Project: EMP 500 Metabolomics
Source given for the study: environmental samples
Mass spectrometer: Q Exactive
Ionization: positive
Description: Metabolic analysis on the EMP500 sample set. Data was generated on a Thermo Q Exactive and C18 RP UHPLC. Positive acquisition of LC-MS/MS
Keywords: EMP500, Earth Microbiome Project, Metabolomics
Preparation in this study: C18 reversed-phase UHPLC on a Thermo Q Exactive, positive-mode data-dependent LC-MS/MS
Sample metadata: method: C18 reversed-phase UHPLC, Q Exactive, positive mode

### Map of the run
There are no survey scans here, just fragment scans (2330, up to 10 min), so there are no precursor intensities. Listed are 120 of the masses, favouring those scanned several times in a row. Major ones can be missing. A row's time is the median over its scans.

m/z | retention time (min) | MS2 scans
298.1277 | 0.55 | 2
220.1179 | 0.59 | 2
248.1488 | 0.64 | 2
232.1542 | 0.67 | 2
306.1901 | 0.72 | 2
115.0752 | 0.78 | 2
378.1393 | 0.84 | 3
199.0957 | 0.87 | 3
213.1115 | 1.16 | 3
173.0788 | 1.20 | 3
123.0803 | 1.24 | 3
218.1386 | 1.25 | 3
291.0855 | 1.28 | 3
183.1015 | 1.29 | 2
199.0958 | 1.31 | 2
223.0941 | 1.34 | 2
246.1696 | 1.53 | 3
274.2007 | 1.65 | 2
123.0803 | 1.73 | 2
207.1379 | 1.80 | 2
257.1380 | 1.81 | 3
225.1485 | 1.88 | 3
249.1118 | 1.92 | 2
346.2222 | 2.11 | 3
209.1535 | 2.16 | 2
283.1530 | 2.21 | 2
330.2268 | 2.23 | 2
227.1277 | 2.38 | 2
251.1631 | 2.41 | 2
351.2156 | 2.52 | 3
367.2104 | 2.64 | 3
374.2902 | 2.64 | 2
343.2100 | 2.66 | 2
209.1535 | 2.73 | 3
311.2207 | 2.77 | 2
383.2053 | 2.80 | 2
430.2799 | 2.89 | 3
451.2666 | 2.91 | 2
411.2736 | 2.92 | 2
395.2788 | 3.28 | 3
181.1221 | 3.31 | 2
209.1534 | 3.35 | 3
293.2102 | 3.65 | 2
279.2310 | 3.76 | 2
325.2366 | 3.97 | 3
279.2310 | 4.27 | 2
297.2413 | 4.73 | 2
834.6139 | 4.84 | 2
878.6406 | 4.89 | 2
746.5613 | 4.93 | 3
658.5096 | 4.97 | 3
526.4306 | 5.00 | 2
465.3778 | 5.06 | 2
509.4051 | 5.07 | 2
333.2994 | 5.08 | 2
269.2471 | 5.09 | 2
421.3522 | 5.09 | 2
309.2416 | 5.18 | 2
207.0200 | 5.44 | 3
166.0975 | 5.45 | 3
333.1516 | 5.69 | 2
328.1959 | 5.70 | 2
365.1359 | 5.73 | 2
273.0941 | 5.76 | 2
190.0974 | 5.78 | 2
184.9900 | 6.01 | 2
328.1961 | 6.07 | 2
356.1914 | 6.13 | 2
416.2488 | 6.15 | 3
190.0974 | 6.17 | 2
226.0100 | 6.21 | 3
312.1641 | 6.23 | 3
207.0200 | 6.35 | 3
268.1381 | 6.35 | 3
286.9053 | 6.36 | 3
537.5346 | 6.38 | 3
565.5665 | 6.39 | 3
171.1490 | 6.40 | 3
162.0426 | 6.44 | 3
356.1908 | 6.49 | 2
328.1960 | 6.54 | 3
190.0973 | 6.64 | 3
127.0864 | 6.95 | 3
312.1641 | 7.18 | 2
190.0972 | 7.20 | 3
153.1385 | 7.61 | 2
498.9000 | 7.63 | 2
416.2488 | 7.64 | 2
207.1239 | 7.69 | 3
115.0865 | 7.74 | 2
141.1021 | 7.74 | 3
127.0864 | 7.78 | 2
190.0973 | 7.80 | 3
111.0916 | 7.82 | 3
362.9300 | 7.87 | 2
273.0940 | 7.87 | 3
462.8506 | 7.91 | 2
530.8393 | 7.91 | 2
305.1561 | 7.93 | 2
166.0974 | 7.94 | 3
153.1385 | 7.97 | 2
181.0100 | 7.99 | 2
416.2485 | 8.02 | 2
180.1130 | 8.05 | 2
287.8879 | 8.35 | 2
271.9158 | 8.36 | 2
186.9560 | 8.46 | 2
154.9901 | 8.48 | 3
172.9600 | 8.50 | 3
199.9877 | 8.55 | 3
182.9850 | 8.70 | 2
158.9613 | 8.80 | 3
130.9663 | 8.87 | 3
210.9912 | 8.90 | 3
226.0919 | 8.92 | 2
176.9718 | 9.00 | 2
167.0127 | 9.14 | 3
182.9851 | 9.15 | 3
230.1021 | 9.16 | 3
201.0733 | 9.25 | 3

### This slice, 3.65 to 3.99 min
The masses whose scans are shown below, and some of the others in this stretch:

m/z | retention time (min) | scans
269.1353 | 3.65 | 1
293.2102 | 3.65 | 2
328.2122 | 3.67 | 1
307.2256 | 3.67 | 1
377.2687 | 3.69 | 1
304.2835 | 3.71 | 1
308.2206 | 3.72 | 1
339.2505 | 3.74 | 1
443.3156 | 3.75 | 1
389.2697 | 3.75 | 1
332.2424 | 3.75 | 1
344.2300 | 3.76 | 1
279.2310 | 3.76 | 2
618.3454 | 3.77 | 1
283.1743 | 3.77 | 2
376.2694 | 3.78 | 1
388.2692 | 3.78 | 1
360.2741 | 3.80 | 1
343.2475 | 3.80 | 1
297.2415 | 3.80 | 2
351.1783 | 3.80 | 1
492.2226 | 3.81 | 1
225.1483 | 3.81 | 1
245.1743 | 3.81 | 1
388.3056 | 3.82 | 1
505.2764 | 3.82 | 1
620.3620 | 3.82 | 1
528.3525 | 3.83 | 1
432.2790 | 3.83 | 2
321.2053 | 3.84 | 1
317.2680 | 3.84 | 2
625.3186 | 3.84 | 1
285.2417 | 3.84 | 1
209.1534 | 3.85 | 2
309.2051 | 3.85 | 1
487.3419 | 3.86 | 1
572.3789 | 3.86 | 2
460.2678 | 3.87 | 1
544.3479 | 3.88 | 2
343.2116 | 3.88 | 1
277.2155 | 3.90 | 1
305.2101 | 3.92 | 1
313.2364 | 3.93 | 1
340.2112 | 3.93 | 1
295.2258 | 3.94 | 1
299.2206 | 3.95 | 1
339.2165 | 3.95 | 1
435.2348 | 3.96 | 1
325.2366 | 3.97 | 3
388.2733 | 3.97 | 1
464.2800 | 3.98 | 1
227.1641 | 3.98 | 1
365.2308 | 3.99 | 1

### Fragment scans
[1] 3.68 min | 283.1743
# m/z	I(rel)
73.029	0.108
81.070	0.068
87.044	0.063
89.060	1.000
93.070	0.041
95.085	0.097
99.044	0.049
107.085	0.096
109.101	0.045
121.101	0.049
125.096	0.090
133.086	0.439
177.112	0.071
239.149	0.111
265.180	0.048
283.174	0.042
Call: Likely Hexaethylene glycol, OCCOCCOCCOCCOCCOCCO (C12H26O7, [M+H]+).
Peak formulas, by exact mass:
- m/z 283.174 precursor
- m/z 239.149 C10H23O6+ (C2H4O lost)
- m/z 177.112 C8H17O4+ from *CCOCCOCCOCCO
- m/z 133.086 C6H13O3+ from *CCOCCOCCO
- m/z 125.096 C8H13O+
- m/z 121.101 C9H13+
- m/z 109.101 C8H13+
- m/z 107.085 C8H11+
- m/z 99.044 C5H7O2+
- m/z 95.085 C7H11+
- m/z 93.070 C7H9+
- m/z 89.060 C4H9O2+ from *CCOCCO
- m/z 87.044 C4H7O2+
- m/z 81.070 C6H9+
- m/z 73.029 C3H5O2+
Chance of each structure for C12H26O7 [M+H]+:
- 0.84 Hexaethylene glycol, OCCOCCOCCOCCOCCOCCO
- 0.16 other

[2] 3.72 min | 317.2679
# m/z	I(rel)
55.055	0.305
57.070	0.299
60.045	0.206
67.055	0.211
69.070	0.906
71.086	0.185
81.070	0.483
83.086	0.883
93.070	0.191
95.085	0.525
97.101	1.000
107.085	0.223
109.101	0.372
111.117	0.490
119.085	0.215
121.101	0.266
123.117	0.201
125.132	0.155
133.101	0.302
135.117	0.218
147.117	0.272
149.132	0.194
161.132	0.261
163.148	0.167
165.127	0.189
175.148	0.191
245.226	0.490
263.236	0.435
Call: [M+H]+ of C18H36O4; probably 9,10-Dihydroxystearic acid, CCCCCCCCC(O)C(O)CCCCCCCC(=O)O or a near isomer.
Peak formulas, by exact mass:
- m/z 263.236 C18H31O+ (3 H2O lost)
- m/z 245.226 C18H29+
- m/z 165.127 C11H17O+
- m/z 163.148 C12H19+
- m/z 161.132 C12H17+
- m/z 149.132 C11H17+
- m/z 147.117 C11H15+
- m/z 135.117 C10H15+
- m/z 133.101 C10H13+
- m/z 125.132 C9H17+
- m/z 123.117 C9H15+
- m/z 121.101 C9H13+
- m/z 119.085 C9H11+
- m/z 111.117 C8H15+
- m/z 109.101 C8H13+
- m/z 107.085 C8H11+
- m/z 97.101 C7H13+
- m/z 95.085 C7H11+
- m/z 93.070 C7H9+
- m/z 83.086 C6H11+
- m/z 81.070 C6H9+
- m/z 71.086 C5H11+
- m/z 69.070 C5H9+
- m/z 67.055 C5H7+
- m/z 57.070 C4H9+
- m/z 55.055 C4H7+

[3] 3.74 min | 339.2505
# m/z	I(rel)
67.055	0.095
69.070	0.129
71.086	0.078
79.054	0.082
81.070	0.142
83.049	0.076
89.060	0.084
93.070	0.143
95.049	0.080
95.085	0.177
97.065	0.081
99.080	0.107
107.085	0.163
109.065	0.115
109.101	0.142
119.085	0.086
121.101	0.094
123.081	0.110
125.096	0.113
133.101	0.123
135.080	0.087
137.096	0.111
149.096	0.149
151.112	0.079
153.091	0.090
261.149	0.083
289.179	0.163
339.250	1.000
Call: Tentatively 9,10-Dihydroxystearic acid, CCCCCCCCC(O)C(O)CCCCCCCC(=O)O or a related isomer (C18H36O4, [M+Na]+). This scan alone may not settle the call.
Peak formulas, by exact mass:
- m/z 339.250 precursor
- m/z 153.091 C9H13O2+
- m/z 151.112 C10H15O+
- m/z 149.096 C10H13O+
- m/z 137.096 C9H13O+
- m/z 135.080 C9H11O+
- m/z 133.101 C10H13+
- m/z 125.096 C8H13O+
- m/z 123.081 C8H11O+
- m/z 121.101 C9H13+
- m/z 119.085 C9H11+
- m/z 109.101 C8H13+
- m/z 109.065 C7H9O+
- m/z 107.085 C8H11+
- m/z 99.080 C6H11O+
- m/z 97.065 C6H9O+
- m/z 95.085 C7H11+
- m/z 95.049 C6H7O+
- m/z 93.070 C7H9+
- m/z 83.049 C5H7O+
- m/z 81.070 C6H9+
- m/z 79.054 C6H7+
- m/z 71.086 C5H11+
- m/z 69.070 C5H9+
- m/z 67.055 C5H7+
Chance of each structure for C18H36O4 [M+Na]+:
- 0.18 9,10-Dihydroxystearic acid, CCCCCCCCC(O)C(O)CCCCCCCC(=O)O
- 0.04 9,18-dihydroxyoctadecanoic acid, O=C(O)CCCCCCCC(O)CCCCCCCCCO
- 0.03 10,11-dihydroxy stearic acid, CCCCCCCC(O)C(O)CCCCCCCCC(=O)O
- 0.75 other

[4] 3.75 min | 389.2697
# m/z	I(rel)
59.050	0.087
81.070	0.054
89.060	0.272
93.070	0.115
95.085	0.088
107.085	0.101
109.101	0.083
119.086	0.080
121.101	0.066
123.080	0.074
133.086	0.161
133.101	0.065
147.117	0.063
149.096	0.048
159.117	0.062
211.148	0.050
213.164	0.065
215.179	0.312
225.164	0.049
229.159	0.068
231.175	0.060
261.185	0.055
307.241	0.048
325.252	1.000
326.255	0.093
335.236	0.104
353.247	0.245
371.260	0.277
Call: Tentatively 3,12-Diketocholanic acid, CC(CCC(=O)O)C1CCC2C3CCC4CC(=O)CCC4(C)C3CC(=O)C12C or a related isomer (C24H36O4, [M+H]+). Class: Steroids and steroid derivatives.
Peak formulas, by exact mass:
- m/z 353.247 C24H33O2+ (2 H2O lost)
- m/z 335.236 C24H31O+ (3 H2O lost)
- m/z 325.252 C23H33O+ (CH2O2 + H2O lost)
- m/z 307.241 C23H31+
- m/z 261.185 C17H25O2+
- m/z 231.175 C16H23O+
- m/z 229.159 C16H21O+
- m/z 225.164 C17H21+
- m/z 215.179 C16H23+
- m/z 213.164 C16H21+
- m/z 211.148 C16H19+
- m/z 159.117 C12H15+
- m/z 149.096 C10H13O+
- m/z 147.117 C11H15+
- m/z 133.101 C10H13+
- m/z 123.080 C8H11O+
- m/z 121.101 C9H13+
- m/z 119.086 C9H11+
- m/z 109.101 C8H13+
- m/z 107.085 C8H11+
- m/z 95.085 C7H11+
- m/z 93.070 C7H9+
- m/z 81.070 C6H9+
- m/z 59.050 C3H7O+
Chance of each structure for C24H36O4 [M+H]+:
- 0.40 3,12-Diketocholanic acid, CC(CCC(=O)O)C1CCC2C3CCC4CC(=O)CCC4(C)C3CC(=O)C12C
- 0.04 7,12-Dioxo-5beta-cholan-24-oic acid, CC(CCC(=O)O)C1CCC2C3C(=O)CC4CCCCC4(C)C3CC(=O)C12C
- 0.56 other

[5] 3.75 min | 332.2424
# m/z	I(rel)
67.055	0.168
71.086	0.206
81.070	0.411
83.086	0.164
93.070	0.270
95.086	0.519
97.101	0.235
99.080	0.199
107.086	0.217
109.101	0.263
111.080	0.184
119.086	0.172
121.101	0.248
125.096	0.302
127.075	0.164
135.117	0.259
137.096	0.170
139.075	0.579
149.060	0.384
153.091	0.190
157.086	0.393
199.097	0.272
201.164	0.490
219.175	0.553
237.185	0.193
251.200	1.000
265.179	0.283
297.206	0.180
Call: Tentatively 6-oxoheptadecanedioic acid, O=C(O)CCCCCCCCCCC(=O)CCCCC(=O)O or a related isomer (C17H30O5, [M+NH4]+).
Peak formulas, by exact mass:
- m/z 297.206 C17H29O4+ (H2O + NH3 lost)
- m/z 265.179 C16H25O3+
- m/z 251.200 C16H27O2+
- m/z 237.185 C15H25O2+
- m/z 219.175 C15H23O+
- m/z 201.164 C15H21+
- m/z 157.086 C8H13O3+
- m/z 153.091 C9H13O2+
- m/z 149.060 C9H9O2+
- m/z 139.075 C8H11O2+
- m/z 137.096 C9H13O+
- m/z 135.117 C10H15+
- m/z 127.075 C7H11O2+
- m/z 125.096 C8H13O+
- m/z 121.101 C9H13+
- m/z 119.086 C9H11+
- m/z 111.080 C7H11O+
- m/z 109.101 C8H13+
- m/z 107.086 C8H11+
- m/z 99.080 C6H11O+
- m/z 97.101 C7H13+
- m/z 95.086 C7H11+
- m/z 93.070 C7H9+
- m/z 83.086 C6H11+
- m/z 81.070 C6H9+
- m/z 71.086 C5H11+
- m/z 67.055 C5H7+

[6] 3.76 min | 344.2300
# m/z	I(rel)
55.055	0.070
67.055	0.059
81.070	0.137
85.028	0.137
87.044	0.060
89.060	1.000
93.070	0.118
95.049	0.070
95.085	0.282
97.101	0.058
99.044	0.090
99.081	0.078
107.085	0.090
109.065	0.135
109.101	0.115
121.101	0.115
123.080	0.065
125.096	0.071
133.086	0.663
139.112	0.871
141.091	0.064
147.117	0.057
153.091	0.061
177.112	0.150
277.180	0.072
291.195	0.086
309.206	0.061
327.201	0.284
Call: Fragments with one fitting formula: 147.117 C11H15+, 141.091 C8H13O2+, 139.112 C9H15O+, 133.086 C6H13O3+, 125.096 C8H13O+, 121.101 C9H13+, 109.101 C8H13+, 109.065 C7H9O+, 107.085 C8H11+, 99.081 C6H11O+, 99.044 C5H7O2+, 97.101 C7H13+, 95.085 C7H11+, 93.070 C7H9+, 89.060 C4H9O2+, 87.044 C4H7O2+, 85.028 C4H5O2+, 81.070 C6H9+, 67.055 C5H7+, 55.055 C4H7+. Commonly read as 133.086 (polyethylene glycol unit), 89.060 (polyethylene glycol unit), though other structures fit. Formula: undetermined. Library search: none.

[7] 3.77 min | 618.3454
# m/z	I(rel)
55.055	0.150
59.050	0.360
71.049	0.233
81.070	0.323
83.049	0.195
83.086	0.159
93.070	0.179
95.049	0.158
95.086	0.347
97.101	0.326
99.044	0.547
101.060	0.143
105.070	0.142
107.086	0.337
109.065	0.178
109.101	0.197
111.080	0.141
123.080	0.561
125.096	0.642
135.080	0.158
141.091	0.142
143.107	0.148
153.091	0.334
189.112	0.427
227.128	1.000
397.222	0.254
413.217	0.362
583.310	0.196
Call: Mass differences fit H2O + NH3 to 583.310. Fragments with one fitting formula: 143.107 C8H15O2+, 141.091 C8H13O2+, 125.096 C8H13O+, 123.080 C8H11O+, 109.101 C8H13+, 107.086 C8H11+, 105.070 C8H9+, 99.044 C5H7O2+, 97.101 C7H13+, 95.086 C7H11+, 93.070 C7H9+, 83.086 C6H11+, 83.049 C5H7O+, 81.070 C6H9+, 71.049 C4H7O+, 59.050 C3H7O+, 55.055 C4H7+. Formula candidates: C30H52NO12+, score 0.17. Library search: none.

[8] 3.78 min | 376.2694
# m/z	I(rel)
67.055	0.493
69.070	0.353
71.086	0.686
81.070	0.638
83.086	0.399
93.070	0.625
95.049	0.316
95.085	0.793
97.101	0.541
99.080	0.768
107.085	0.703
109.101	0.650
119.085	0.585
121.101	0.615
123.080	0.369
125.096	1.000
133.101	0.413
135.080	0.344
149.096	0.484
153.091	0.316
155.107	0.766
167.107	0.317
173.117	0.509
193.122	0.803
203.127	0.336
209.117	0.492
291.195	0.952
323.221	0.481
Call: Likely formula C19H34O6 ([M+NH4]+, ion C19H38NO6+). This scan alone may not settle the call.
Peak formulas, by exact mass:
- m/z 323.221 C19H31O4+ (2 H2O + NH3 lost)
- m/z 291.195 C18H27O3+
- m/z 203.127 C10H19O4+
- m/z 193.122 C12H17O2+
- m/z 173.117 C9H17O3+
- m/z 167.107 C10H15O2+
- m/z 155.107 C9H15O2+
- m/z 153.091 C9H13O2+
- m/z 149.096 C10H13O+
- m/z 135.080 C9H11O+
- m/z 133.101 C10H13+
- m/z 125.096 C8H13O+
- m/z 123.080 C8H11O+
- m/z 121.101 C9H13+
- m/z 119.085 C9H11+
- m/z 109.101 C8H13+
- m/z 107.085 C8H11+
- m/z 99.080 C6H11O+
- m/z 97.101 C7H13+
- m/z 95.085 C7H11+
- m/z 95.049 C6H7O+
- m/z 93.070 C7H9+
- m/z 83.086 C6H11+
- m/z 81.070 C6H9+
- m/z 71.086 C5H11+
- m/z 69.070 C5H9+
- m/z 67.055 C5H7+

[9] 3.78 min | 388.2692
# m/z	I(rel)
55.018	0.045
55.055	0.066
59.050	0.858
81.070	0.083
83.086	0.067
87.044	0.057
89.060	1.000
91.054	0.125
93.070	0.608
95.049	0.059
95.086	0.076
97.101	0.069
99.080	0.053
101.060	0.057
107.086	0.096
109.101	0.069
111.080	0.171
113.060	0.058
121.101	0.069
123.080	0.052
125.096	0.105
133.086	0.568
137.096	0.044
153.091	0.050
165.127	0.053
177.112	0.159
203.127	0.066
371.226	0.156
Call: Likely formula C20H34O6 ([M+NH4]+, ion C20H38NO6+). This scan alone may not settle the call.
Peak formulas, by exact mass:
- m/z 203.127 C10H19O4+
- m/z 177.112 C8H17O4+
- m/z 165.127 C11H17O+
- m/z 153.091 C9H13O2+
- m/z 137.096 C9H13O+
- m/z 133.086 C6H13O3+
- m/z 125.096 C8H13O+
- m/z 123.080 C8H11O+
- m/z 121.101 C9H13+
- m/z 113.060 C6H9O2+
- m/z 111.080 C7H11O+
- m/z 109.101 C8H13+
- m/z 107.086 C8H11+
- m/z 101.060 C5H9O2+
- m/z 99.080 C6H11O+
- m/z 97.101 C7H13+
- m/z 95.086 C7H11+
- m/z 95.049 C6H7O+
- m/z 93.070 C7H9+
- m/z 91.054 C7H7+
- m/z 89.060 C4H9O2+
- m/z 87.044 C4H7O2+
- m/z 83.086 C6H11+
- m/z 81.070 C6H9+
- m/z 59.050 C3H7O+
- m/z 55.055 C4H7+
- m/z 55.018 C3H3O+

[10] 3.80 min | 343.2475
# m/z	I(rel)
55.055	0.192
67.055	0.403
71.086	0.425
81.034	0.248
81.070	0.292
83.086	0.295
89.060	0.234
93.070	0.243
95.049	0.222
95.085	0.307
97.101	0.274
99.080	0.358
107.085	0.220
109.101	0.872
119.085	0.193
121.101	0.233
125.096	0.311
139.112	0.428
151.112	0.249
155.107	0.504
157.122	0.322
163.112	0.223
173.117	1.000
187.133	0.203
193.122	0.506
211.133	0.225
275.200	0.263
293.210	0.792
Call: A weak lead: FA 18:2;O3 methyl ester, C19H34O5, [M+H]+.
Peak formulas, by exact mass:
- m/z 293.210 C18H29O3+
- m/z 275.200 C18H27O2+
- m/z 211.133 C12H19O3+
- m/z 187.133 C10H19O3+
- m/z 173.117 C9H17O3+
- m/z 163.112 C11H15O+
- m/z 157.122 C9H17O2+
- m/z 155.107 C9H15O2+
- m/z 151.112 C10H15O+
- m/z 139.112 C9H15O+
- m/z 125.096 C8H13O+
- m/z 121.101 C9H13+
- m/z 119.085 C9H11+
- m/z 109.101 C8H13+
- m/z 107.085 C8H11+
- m/z 99.080 C6H11O+
- m/z 97.101 C7H13+
- m/z 95.085 C7H11+
- m/z 95.049 C6H7O+
- m/z 93.070 C7H9+
- m/z 83.086 C6H11+
- m/z 81.070 C6H9+
- m/z 81.034 C5H5O+
- m/z 71.086 C5H11+
- m/z 67.055 C5H7+
- m/z 55.055 C4H7+

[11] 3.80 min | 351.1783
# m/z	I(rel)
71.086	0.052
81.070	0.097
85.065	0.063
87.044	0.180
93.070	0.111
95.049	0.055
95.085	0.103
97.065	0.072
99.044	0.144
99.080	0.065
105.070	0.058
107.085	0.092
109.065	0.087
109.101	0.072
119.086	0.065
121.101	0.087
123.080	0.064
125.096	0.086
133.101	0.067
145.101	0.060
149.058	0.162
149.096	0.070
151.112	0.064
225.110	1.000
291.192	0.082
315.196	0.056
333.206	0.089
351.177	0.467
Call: Tentative composition C19H27O6+. This scan alone may not settle the call.

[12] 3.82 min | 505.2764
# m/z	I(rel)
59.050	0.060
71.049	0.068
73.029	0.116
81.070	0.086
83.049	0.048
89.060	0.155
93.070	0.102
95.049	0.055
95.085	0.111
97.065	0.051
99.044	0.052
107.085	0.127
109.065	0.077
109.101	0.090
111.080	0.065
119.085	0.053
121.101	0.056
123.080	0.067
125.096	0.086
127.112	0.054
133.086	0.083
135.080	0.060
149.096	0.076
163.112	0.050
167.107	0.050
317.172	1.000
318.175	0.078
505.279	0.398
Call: Likely formula C26H42O8 ([M+Na]+, ion C26H42NaO8+).
Peak formulas, by exact mass:
- m/z 505.279 precursor
- m/z 317.172 C17H26NaO4+
- m/z 167.107 C10H15O2+
- m/z 163.112 C11H15O+
- m/z 149.096 C10H13O+
- m/z 135.080 C9H11O+
- m/z 133.086 C6H13O3+
- m/z 127.112 C8H15O+
- m/z 125.096 C8H13O+
- m/z 123.080 C8H11O+
- m/z 121.101 C9H13+
- m/z 119.085 C9H11+
- m/z 111.080 C7H11O+
- m/z 109.101 C8H13+
- m/z 109.065 C7H9O+
- m/z 107.085 C8H11+
- m/z 99.044 C5H7O2+
- m/z 97.065 C6H9O+
- m/z 95.085 C7H11+
- m/z 95.049 C6H7O+
- m/z 93.070 C7H9+
- m/z 89.060 C4H9O2+
- m/z 83.049 C5H7O+
- m/z 81.070 C6H9+
- m/z 73.029 C3H5O2+
- m/z 71.049 C4H7O+
- m/z 59.050 C3H7O+

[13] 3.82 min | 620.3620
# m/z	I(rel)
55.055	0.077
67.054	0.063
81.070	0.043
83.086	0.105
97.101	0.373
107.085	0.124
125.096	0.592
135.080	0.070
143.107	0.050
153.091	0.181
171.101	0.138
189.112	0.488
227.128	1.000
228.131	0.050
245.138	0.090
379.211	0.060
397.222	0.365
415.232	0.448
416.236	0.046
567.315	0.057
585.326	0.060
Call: Tentative composition C30H54NO12+.
Peak formulas, by exact mass:
- m/z 585.326 C30H49O11+ (H2O + NH3 lost)
- m/z 567.315 C30H47O10+ (2 H2O + NH3 lost)
- m/z 415.232 C21H35O8+
- m/z 397.222 C21H33O7+
- m/z 245.138 C12H21O5+
- m/z 227.128 C12H19O4+
- m/z 189.112 C9H17O4+
- m/z 171.101 C9H15O3+
- m/z 153.091 C9H13O2+
- m/z 143.107 C8H15O2+
- m/z 135.080 C9H11O+
- m/z 125.096 C8H13O+
- m/z 107.085 C8H11+
- m/z 97.101 C7H13+
- m/z 83.086 C6H11+
- m/z 81.070 C6H9+
- m/z 67.054 C5H7+
- m/z 55.055 C4H7+

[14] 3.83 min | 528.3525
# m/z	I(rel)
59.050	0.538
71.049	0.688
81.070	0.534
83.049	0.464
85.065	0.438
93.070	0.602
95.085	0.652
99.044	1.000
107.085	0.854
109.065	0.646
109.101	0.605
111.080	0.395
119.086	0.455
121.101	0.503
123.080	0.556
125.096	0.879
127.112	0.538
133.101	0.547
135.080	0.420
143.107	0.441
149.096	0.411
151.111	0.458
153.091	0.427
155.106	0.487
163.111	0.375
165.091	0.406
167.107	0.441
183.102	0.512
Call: Likely formula C28H46O8 ([M+NH4]+, ion C28H50NO8+).
Peak formulas, by exact mass:
- m/z 183.102 C10H15O3+
- m/z 167.107 C10H15O2+
- m/z 165.091 C10H13O2+
- m/z 163.111 C11H15O+
- m/z 155.106 C9H15O2+
- m/z 153.091 C9H13O2+
- m/z 151.111 C10H15O+
- m/z 149.096 C10H13O+
- m/z 143.107 C8H15O2+
- m/z 135.080 C9H11O+
- m/z 133.101 C10H13+
- m/z 127.112 C8H15O+
- m/z 125.096 C8H13O+
- m/z 123.080 C8H11O+
- m/z 121.101 C9H13+
- m/z 119.086 C9H11+
- m/z 111.080 C7H11O+
- m/z 109.101 C8H13+
- m/z 109.065 C7H9O+
- m/z 107.085 C8H11+
- m/z 99.044 C5H7O2+
- m/z 95.085 C7H11+
- m/z 93.070 C7H9+
- m/z 85.065 C5H9O+
- m/z 83.049 C5H7O+
- m/z 81.070 C6H9+
- m/z 71.049 C4H7O+
- m/z 59.050 C3H7O+

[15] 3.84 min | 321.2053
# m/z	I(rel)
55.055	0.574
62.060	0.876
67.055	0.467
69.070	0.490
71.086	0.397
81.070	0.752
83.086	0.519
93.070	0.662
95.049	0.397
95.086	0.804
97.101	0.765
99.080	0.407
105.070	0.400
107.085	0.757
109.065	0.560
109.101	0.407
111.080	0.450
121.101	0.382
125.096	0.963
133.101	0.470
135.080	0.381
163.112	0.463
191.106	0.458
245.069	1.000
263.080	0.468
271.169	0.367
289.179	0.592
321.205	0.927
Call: Likely formula C19H28O4 ([M+H]+, ion C19H29O4+). This scan alone may not settle the call.
Peak formulas, by exact mass:
- m/z 321.205 precursor
- m/z 289.179 C18H25O3+ (CH4O lost)
- m/z 271.169 C18H23O2+
- m/z 191.106 C12H15O2+
- m/z 163.112 C11H15O+
- m/z 135.080 C9H11O+
- m/z 133.101 C10H13+
- m/z 125.096 C8H13O+
- m/z 121.101 C9H13+
- m/z 111.080 C7H11O+
- m/z 109.101 C8H13+
- m/z 109.065 C7H9O+
- m/z 107.085 C8H11+
- m/z 105.070 C8H9+
- m/z 99.080 C6H11O+
- m/z 97.101 C7H13+
- m/z 95.086 C7H11+
- m/z 95.049 C6H7O+
- m/z 93.070 C7H9+
- m/z 83.086 C6H11+
- m/z 81.070 C6H9+
- m/z 71.086 C5H11+
- m/z 69.070 C5H9+
- m/z 67.055 C5H7+
- m/z 55.055 C4H7+

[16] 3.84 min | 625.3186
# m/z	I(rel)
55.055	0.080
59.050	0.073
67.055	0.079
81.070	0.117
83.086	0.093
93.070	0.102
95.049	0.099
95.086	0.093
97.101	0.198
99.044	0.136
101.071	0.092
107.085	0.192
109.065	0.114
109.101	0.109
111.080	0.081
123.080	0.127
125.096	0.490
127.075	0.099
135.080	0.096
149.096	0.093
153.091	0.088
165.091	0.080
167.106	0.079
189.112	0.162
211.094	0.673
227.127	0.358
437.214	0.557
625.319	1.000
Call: Tentative composition C30H50NaO12+.
Peak formulas, by exact mass:
- m/z 625.319 precursor
- m/z 437.214 C21H34NaO8+
- m/z 227.127 C12H19O4+
- m/z 211.094 C9H16NaO4+
- m/z 189.112 C9H17O4+
- m/z 167.106 C10H15O2+
- m/z 165.091 C10H13O2+
- m/z 153.091 C9H13O2+
- m/z 149.096 C10H13O+
- m/z 135.080 C9H11O+
- m/z 127.075 C7H11O2+
- m/z 125.096 C8H13O+
- m/z 123.080 C8H11O+
- m/z 111.080 C7H11O+
- m/z 109.101 C8H13+
- m/z 109.065 C7H9O+
- m/z 107.085 C8H11+
- m/z 99.044 C5H7O2+
- m/z 97.101 C7H13+
- m/z 95.086 C7H11+
- m/z 95.049 C6H7O+
- m/z 93.070 C7H9+
- m/z 83.086 C6H11+
- m/z 81.070 C6H9+
- m/z 67.055 C5H7+
- m/z 59.050 C3H7O+
- m/z 55.055 C4H7+

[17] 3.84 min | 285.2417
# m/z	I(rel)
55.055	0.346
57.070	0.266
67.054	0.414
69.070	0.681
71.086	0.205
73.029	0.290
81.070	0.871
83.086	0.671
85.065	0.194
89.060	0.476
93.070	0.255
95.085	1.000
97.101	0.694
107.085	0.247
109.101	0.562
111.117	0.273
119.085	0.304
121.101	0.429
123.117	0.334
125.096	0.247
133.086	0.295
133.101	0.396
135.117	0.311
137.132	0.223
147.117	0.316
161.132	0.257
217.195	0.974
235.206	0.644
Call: Composition C17H33O3+; not identified further. Class: Fatty Acyls.
Peak formulas, by exact mass:
- m/z 235.206 C16H27O+
- m/z 217.195 C16H25+
- m/z 147.117 C11H15+
- m/z 137.132 C10H17+
- m/z 135.117 C10H15+
- m/z 133.101 C10H13+
- m/z 125.096 C8H13O+
- m/z 123.117 C9H15+
- m/z 121.101 C9H13+
- m/z 119.085 C9H11+
- m/z 111.117 C8H15+
- m/z 109.101 C8H13+
- m/z 107.085 C8H11+
- m/z 97.101 C7H13+
- m/z 95.085 C7H11+
- m/z 93.070 C7H9+
- m/z 85.065 C5H9O+
- m/z 83.086 C6H11+
- m/z 81.070 C6H9+
- m/z 73.029 C3H5O2+
- m/z 71.086 C5H11+
- m/z 69.070 C5H9+
- m/z 67.054 C5H7+
- m/z 57.070 C4H9+
- m/z 55.055 C4H7+

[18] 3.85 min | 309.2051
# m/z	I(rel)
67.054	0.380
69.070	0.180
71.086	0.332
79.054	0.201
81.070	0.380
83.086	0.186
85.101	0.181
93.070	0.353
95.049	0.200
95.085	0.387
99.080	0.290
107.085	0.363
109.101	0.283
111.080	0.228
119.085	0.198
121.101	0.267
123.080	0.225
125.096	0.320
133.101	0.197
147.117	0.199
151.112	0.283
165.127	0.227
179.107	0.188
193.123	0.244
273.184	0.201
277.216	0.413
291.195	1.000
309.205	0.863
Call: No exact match. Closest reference: FA 18:3;O2 ([M+H-H2O]+ 293.2111), shifted by +15.9949 (+O). (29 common, 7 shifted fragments) Ion formula C18H29O4+. Reads as an extra oxygen (hydroxylated or oxidized form). Treat the relationship as a lead only.
Peak formulas, by exact mass:
- m/z 309.205 precursor
- m/z 291.195 C18H27O3+ (H2O lost)
- m/z 193.123 C12H17O2+
- m/z 179.107 C11H15O2+
- m/z 151.112 C10H15O+
- m/z 147.117 C11H15+
- m/z 133.101 C10H13+
- m/z 125.096 C8H13O+
- m/z 123.080 C8H11O+
- m/z 121.101 C9H13+
- m/z 119.085 C9H11+
- m/z 111.080 C7H11O+
- m/z 109.101 C8H13+
- m/z 107.085 C8H11+
- m/z 99.080 C6H11O+
- m/z 95.085 C7H11+
- m/z 95.049 C6H7O+
- m/z 93.070 C7H9+
- m/z 83.086 C6H11+
- m/z 81.070 C6H9+
- m/z 79.054 C6H7+
- m/z 69.070 C5H9+
- m/z 67.054 C5H7+

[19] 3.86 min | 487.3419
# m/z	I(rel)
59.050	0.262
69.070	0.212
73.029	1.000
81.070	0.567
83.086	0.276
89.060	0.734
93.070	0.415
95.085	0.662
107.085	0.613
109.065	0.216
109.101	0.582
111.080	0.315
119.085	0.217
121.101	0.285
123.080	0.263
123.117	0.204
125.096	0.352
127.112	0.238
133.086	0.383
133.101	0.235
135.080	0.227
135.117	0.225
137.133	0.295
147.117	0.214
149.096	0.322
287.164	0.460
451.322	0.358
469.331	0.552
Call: Composition C30H47O5+; not identified further.
Peak formulas, by exact mass:
- m/z 469.331 C30H45O4+ (H2O lost)
- m/z 451.322 C30H43O3+ (2 H2O lost)
- m/z 287.164 C18H23O3+
- m/z 149.096 C10H13O+
- m/z 147.117 C11H15+
- m/z 137.133 C10H17+
- m/z 135.117 C10H15+
- m/z 135.080 C9H11O+
- m/z 133.101 C10H13+
- m/z 127.112 C8H15O+
- m/z 125.096 C8H13O+
- m/z 123.117 C9H15+
- m/z 123.080 C8H11O+
- m/z 121.101 C9H13+
- m/z 119.085 C9H11+
- m/z 111.080 C7H11O+
- m/z 109.101 C8H13+
- m/z 109.065 C7H9O+
- m/z 107.085 C8H11+
- m/z 95.085 C7H11+
- m/z 93.070 C7H9+
- m/z 83.086 C6H11+
- m/z 81.070 C6H9+
- m/z 73.029 C3H5O2+
- m/z 69.070 C5H9+
- m/z 59.050 C3H7O+

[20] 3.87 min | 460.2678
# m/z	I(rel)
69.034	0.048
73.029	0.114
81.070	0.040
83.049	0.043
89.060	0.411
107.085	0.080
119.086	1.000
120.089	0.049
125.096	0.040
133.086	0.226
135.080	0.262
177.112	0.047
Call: Fragments with one fitting formula: 135.080 C9H11O+, 133.086 C6H13O3+, 119.086 C9H11+, 107.085 C8H11+, 89.060 C4H9O2+, 73.029 C3H5O2+. Commonly read as 133.086 (polyethylene glycol unit), 89.060 (polyethylene glycol unit), though other structures fit. Formula candidates: C26H38NO6+, score 0.46. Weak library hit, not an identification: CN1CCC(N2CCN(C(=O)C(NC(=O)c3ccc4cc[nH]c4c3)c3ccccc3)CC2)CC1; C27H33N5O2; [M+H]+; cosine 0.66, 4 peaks.

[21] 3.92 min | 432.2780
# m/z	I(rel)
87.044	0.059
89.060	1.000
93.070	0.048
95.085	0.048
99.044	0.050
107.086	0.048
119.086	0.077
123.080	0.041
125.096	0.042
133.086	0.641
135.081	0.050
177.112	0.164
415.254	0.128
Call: Likely Nonaethylene glycol, OCCOCCOCCOCCOCCOCCOCCOCCOCCO (C18H38O10, [M+NH4]+).
Peak formulas, by exact mass:
- m/z 415.254 C18H39O10+ (NH3 lost)
- m/z 177.112 C8H17O4+ from *CCOCCOCCOCCO
- m/z 135.081 C9H11O+
- m/z 133.086 C6H13O3+ from *CCOCCOCCO
- m/z 125.096 C8H13O+
- m/z 123.080 C8H11O+
- m/z 119.086 C9H11+
- m/z 107.086 C8H11+
- m/z 99.044 C5H7O2+
- m/z 95.085 C7H11+
- m/z 93.070 C7H9+
- m/z 89.060 C4H9O2+ from *CCOCCO
- m/z 87.044 C4H7O2+
Chance of each structure for C18H38O10 [M+NH4]+:
- 0.83 Nonaethylene glycol, OCCOCCOCCOCCOCCOCCOCCOCCOCCO
- 0.17 other

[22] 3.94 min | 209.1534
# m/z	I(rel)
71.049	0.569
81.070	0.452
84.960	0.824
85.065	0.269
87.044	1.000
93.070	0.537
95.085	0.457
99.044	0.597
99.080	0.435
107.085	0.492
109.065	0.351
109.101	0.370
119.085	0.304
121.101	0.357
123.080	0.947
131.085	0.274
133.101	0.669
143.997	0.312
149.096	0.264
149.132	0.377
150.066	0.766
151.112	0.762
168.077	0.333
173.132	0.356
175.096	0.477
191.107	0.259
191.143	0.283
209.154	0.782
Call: Likely formula C13H20O2 ([M+H]+, ion C13H21O2+).
Peak formulas, by exact mass:
- m/z 209.154 precursor
- m/z 191.143 C13H19O+ (H2O lost)
- m/z 173.132 C13H17+ (2 H2O lost)
- m/z 151.112 C10H15O+ (C3H6O lost)
- m/z 149.132 C11H17+ (C2H4O2 lost)
- m/z 149.096 C10H13O+ (C3H8O lost)
- m/z 133.101 C10H13+ (C3H8O2 lost)
- m/z 131.085 C10H11+
- m/z 123.080 C8H11O+ (C5H10O lost)
- m/z 121.101 C9H13+ (C4H8O2 lost)
- m/z 119.085 C9H11+ (C4H10O2 lost)
- m/z 109.101 C8H13+
- m/z 109.065 C7H9O+
- m/z 107.085 C8H11+
- m/z 99.080 C6H11O+
- m/z 99.044 C5H7O2+
- m/z 95.085 C7H11+
- m/z 93.070 C7H9+
- m/z 87.044 C4H7O2+
- m/z 85.065 C5H9O+
- m/z 81.070 C6H9+
- m/z 71.049 C4H7O+
Chance of each structure for C13H20O2 [M+H]+:
- 0.14 CC(=O)C=CC12OC1(C)CCCC2(C)C
- 0.09 hydroxy-beta-ionone, CC(=O)C=CC1=C(C)CC(O)CC1(C)C
- 0.77 other

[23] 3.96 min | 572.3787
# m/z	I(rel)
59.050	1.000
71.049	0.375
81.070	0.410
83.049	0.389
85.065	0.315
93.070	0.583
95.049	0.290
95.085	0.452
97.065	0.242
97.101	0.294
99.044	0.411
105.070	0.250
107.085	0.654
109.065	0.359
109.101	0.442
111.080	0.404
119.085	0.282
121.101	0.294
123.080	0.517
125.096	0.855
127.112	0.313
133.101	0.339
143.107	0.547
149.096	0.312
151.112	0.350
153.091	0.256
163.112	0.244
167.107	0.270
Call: Tentative composition C30H54NO9+. The call may need more than this one scan.
Peak formulas, by exact mass:
- m/z 167.107 C10H15O2+
- m/z 163.112 C11H15O+
- m/z 153.091 C9H13O2+
- m/z 151.112 C10H15O+
- m/z 149.096 C10H13O+
- m/z 143.107 C8H15O2+
- m/z 133.101 C10H13+
- m/z 127.112 C8H15O+
- m/z 125.096 C8H13O+
- m/z 123.080 C8H11O+
- m/z 121.101 C9H13+
- m/z 119.085 C9H11+
- m/z 111.080 C7H11O+
- m/z 109.101 C8H13+
- m/z 109.065 C7H9O+
- m/z 107.085 C8H11+
- m/z 105.070 C8H9+
- m/z 99.044 C5H7O2+
- m/z 97.101 C7H13+
- m/z 97.065 C6H9O+
- m/z 95.085 C7H11+
- m/z 95.049 C6H7O+
- m/z 93.070 C7H9+
- m/z 85.065 C5H9O+
- m/z 83.049 C5H7O+
- m/z 81.070 C6H9+
- m/z 71.049 C4H7O+
- m/z 59.050 C3H7O+

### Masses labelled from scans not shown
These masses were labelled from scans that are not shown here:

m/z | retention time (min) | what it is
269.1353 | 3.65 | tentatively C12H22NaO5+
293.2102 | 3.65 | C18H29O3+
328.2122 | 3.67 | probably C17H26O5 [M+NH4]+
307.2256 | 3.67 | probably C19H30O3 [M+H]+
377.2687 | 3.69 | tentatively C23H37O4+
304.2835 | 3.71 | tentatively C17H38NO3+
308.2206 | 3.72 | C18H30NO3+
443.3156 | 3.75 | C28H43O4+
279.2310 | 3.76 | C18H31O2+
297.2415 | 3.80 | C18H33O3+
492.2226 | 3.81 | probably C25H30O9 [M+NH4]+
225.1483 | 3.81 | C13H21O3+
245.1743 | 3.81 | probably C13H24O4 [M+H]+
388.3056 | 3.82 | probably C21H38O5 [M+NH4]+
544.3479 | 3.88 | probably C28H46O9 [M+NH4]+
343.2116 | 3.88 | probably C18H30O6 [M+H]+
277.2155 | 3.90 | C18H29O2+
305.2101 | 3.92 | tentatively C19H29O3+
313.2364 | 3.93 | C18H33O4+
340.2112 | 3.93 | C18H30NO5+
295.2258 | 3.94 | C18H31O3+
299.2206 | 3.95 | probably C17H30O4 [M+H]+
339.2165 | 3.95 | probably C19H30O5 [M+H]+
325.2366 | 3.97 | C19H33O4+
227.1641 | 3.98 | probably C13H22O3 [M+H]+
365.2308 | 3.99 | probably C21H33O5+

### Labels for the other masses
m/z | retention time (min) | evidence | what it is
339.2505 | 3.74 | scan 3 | tentatively 9,10-Dihydroxystearic acid or an isomer, C18H36O4 [M+Na]+
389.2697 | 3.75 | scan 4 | tentatively 3,12-Diketocholanic acid or an isomer, C24H36O4 [M+H]+
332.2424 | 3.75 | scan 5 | tentatively 6-oxoheptadecanedioic acid or an isomer, C17H30O5 [M+NH4]+
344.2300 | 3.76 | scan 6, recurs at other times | unknown (perhaps background, or a peak's tail)
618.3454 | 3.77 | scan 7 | unknown
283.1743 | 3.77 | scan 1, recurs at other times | likely Hexaethylene glycol, C12H26O7 [M+H]+, usually a lab contaminant (perhaps background, or a peak's tail)
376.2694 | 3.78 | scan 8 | probably C19H34O6 [M+NH4]+
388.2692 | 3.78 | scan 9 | probably C20H34O6 [M+NH4]+
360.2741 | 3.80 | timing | probably [M+NH4]+ of the molecule that gives 343.2475 (tentatively FA 18:2;O3 methyl ester)
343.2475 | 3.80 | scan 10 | tentatively FA 18:2;O3 methyl ester, C19H34O5 [M+H]+
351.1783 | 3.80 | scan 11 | tentatively C19H27O6+
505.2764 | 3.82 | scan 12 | probably C26H42O8 [M+Na]+
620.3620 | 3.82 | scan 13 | tentatively C30H54NO12+
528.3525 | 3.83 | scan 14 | probably C28H46O8 [M+NH4]+
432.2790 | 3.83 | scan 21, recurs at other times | likely Nonaethylene glycol, C18H38O10 [M+NH4]+, usually a lab contaminant (perhaps background, or a peak's tail)
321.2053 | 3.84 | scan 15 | probably C19H28O4 [M+H]+
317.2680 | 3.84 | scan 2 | likely 9,10-Dihydroxystearic acid or an isomer, C18H36O4 [M+H]+
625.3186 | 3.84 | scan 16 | tentatively C30H50NaO12+
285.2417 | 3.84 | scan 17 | C17H33O3+
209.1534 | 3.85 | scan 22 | probably C13H20O2 [M+H]+
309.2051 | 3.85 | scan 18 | C18H29O4+
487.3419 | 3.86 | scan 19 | C30H47O5+
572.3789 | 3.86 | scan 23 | tentatively C30H54NO9+
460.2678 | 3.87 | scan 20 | unknown
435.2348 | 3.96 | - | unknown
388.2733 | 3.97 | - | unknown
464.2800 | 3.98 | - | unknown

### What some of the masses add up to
- At 3.80 min, 2 masses probably come from one molecule, tentatively FA 18:2;O3 methyl ester (C19H34O5): 343.2475 [M+H]+ and 360.2741 [M+NH4]+.